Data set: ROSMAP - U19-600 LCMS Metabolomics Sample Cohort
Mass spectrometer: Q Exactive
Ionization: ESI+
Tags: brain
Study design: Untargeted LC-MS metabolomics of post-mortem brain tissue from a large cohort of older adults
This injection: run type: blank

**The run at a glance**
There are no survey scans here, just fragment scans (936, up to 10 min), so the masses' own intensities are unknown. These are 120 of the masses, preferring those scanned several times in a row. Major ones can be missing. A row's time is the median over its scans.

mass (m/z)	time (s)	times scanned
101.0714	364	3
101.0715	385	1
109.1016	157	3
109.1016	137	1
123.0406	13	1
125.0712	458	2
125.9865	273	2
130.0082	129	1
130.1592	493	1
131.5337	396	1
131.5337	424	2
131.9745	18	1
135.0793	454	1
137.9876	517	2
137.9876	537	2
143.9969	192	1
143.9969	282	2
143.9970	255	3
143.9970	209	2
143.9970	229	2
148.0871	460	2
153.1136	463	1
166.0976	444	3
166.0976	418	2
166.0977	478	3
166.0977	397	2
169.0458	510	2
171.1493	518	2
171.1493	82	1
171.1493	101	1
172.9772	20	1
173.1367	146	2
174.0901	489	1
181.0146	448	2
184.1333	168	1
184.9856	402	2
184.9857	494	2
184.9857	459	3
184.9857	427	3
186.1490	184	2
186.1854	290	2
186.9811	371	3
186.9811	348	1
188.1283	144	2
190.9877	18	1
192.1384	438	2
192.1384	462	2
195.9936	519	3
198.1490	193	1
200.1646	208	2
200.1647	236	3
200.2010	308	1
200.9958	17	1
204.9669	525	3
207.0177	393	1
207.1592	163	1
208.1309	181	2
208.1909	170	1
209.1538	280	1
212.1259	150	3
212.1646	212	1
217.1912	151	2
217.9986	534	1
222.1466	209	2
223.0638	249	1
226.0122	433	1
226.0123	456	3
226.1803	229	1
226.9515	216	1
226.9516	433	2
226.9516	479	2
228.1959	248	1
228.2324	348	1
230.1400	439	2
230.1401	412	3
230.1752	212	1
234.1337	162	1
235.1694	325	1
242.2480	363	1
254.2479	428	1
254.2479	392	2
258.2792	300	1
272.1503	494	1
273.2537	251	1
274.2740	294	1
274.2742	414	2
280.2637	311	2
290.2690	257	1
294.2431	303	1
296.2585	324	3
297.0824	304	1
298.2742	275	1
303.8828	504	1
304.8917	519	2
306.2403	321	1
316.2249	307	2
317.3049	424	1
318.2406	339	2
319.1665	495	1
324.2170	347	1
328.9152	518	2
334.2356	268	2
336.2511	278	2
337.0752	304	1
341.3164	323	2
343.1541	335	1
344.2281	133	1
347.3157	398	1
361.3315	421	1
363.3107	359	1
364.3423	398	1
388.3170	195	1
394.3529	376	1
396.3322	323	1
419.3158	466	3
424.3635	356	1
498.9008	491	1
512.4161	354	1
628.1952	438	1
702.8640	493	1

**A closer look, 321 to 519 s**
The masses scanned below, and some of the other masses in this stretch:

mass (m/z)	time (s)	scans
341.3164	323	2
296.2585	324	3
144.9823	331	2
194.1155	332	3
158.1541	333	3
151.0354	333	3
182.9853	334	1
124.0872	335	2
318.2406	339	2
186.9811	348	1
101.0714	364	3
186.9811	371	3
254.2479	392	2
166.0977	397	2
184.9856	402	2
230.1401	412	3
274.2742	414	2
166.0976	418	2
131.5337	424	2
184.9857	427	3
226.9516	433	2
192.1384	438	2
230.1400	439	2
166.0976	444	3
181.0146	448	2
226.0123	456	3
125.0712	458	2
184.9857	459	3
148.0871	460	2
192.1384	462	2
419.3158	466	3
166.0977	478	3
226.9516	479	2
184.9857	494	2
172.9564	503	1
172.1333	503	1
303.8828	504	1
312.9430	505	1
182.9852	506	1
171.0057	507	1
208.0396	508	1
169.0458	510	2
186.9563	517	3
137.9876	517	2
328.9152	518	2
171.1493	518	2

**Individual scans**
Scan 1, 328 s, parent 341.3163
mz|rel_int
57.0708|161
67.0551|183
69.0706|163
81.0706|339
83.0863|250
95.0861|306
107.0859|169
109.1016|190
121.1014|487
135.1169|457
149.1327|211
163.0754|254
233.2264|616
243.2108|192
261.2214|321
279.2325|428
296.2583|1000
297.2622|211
Tentative composition C20H41N2O2+. A better scan would help confirm this.
Ranked candidates for C20H40N2O2 [M+H]+:
CC(C)CCC(CC(=O)NCCCN(C)C)C1CCOC(C)(C)C1 (0.20)
something else (0.80)
Fragment ions:
57.0708 = C4H9+
67.0551 = C5H7+
69.0706 = C5H9+
81.0706 = C6H9+
83.0863 = C6H11+
95.0861 = C7H11+
107.0859 = C8H11+
109.1016 = C8H13+
121.1014 = C9H13+
135.1169 = C10H15+
149.1327 = C11H17+
233.2264 = C17H29+
296.2583 = C18H34NO2+

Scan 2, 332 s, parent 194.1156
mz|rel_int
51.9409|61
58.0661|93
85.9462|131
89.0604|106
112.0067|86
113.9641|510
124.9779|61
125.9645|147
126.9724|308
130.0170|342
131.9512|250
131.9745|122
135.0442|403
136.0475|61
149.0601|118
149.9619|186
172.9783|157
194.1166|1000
Likely inorganic or metal-containing ion. A better scan would help confirm this.

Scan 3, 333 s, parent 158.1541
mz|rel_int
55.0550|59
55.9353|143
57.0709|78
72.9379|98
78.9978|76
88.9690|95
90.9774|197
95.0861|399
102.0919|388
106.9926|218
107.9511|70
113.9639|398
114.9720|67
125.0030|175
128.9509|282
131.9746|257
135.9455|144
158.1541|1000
Tentative composition C9H20NO+.

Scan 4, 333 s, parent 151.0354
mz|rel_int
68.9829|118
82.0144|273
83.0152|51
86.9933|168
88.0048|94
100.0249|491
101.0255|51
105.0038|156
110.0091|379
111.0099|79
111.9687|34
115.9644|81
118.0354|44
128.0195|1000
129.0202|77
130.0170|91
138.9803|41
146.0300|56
Reads as magnesium adduct ion (MgC5H7N2O2+).

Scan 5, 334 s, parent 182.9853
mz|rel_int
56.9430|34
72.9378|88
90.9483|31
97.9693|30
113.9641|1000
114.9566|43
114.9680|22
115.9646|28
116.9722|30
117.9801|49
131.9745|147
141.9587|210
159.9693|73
Likely inorganic or metal-containing ion.

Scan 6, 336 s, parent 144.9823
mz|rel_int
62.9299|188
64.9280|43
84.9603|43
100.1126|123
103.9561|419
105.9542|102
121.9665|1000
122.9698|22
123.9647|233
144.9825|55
Likely inorganic or metal-containing ion.

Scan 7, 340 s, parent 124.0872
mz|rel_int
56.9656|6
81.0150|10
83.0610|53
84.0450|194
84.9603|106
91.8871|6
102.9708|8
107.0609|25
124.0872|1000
Tentative composition C6H10N3+.

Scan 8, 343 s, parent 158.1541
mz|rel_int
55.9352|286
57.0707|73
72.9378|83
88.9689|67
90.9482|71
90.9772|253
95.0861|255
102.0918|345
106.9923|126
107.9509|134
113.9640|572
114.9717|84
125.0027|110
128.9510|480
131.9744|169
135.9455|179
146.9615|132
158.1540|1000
Tentative composition C9H20NO+. Some main peaks are unassigned, so the spectrum may be mixed.

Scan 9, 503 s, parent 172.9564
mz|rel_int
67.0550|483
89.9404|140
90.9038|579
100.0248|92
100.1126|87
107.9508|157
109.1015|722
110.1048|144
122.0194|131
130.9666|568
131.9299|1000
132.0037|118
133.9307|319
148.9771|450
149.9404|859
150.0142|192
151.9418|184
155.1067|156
Likely inorganic or metal-containing ion. A better scan would help confirm this.

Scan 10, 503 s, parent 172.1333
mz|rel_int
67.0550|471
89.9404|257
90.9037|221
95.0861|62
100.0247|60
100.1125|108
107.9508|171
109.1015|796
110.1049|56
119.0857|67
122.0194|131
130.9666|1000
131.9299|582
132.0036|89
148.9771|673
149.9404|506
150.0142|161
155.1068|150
Likely formula C9H14O2 ([M+NH4]+, ion C9H18NO2+). Some main peaks are unassigned, so the spectrum may be mixed.

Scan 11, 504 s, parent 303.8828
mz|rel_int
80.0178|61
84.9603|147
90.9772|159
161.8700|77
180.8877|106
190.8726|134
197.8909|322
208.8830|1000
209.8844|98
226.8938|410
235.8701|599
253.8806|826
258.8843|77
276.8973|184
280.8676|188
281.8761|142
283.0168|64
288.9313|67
Likely inorganic or metal-containing ion.

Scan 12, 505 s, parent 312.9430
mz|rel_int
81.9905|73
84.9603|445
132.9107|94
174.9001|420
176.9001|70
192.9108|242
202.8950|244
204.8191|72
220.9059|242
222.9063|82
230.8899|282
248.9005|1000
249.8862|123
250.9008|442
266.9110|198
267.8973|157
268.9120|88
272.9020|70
Likely inorganic or metal-containing ion.

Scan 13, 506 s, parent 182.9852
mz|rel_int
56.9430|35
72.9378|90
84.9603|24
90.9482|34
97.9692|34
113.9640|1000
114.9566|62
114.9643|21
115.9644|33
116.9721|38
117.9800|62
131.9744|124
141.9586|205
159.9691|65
Likely inorganic or metal-containing ion.

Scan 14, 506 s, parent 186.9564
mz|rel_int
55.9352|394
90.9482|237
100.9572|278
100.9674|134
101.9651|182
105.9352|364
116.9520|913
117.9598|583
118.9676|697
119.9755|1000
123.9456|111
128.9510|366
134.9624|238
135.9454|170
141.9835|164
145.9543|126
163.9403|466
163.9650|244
Likely inorganic or metal-containing ion.

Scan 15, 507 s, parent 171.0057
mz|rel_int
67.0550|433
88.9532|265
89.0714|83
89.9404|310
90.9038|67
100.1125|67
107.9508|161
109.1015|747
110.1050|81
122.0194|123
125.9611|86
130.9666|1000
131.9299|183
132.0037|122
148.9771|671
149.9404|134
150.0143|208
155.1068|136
No formula scored well. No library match.

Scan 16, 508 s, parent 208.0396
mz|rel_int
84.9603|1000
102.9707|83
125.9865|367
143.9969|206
Likely inorganic or metal-containing ion.

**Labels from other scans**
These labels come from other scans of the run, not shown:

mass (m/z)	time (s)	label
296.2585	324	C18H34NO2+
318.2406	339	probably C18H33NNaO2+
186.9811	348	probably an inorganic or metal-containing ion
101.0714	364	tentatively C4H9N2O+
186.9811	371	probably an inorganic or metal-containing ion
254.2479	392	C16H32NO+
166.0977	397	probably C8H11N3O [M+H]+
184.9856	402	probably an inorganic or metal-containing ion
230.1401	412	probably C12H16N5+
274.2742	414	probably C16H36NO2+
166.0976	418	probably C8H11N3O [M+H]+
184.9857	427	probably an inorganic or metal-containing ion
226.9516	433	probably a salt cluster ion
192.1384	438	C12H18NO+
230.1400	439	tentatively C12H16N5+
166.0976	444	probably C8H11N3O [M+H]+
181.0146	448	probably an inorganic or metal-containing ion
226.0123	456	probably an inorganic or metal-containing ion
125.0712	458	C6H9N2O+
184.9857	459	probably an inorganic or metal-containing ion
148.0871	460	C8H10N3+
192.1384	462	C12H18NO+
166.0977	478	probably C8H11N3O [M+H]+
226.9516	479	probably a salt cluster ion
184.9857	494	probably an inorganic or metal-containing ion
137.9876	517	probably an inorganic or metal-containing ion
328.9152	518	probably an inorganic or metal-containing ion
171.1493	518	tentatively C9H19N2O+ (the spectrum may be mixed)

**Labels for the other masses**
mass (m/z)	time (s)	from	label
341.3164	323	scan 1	tentatively C20H41N2O2+
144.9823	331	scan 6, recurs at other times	probably an inorganic or metal-containing ion (perhaps background, or a peak's tail)
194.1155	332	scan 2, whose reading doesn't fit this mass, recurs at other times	unknown (perhaps background, or a peak's tail)
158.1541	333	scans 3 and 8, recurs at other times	tentatively C9H20NO+ (perhaps background, or a peak's tail)
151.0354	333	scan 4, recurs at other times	probably a magnesium adduct ion (perhaps background, or a peak's tail)
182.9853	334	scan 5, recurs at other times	probably an inorganic or metal-containing ion (perhaps background, or a peak's tail)
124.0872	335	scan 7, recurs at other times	tentatively C6H10N3+ (perhaps background, or a peak's tail)
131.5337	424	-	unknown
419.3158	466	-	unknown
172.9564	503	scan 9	probably an inorganic or metal-containing ion
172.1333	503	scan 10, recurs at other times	probably C9H14O2 [M+NH4]+ (the spectrum may be mixed) (perhaps background, or a peak's tail)
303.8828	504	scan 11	probably an inorganic or metal-containing ion
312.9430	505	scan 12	probably an inorganic or metal-containing ion
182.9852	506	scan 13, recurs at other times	probably an inorganic or metal-containing ion (perhaps background, or a peak's tail)
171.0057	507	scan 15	unknown
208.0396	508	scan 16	probably an inorganic or metal-containing ion
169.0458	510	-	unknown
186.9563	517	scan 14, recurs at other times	probably an inorganic or metal-containing ion (perhaps background, or a peak's tail)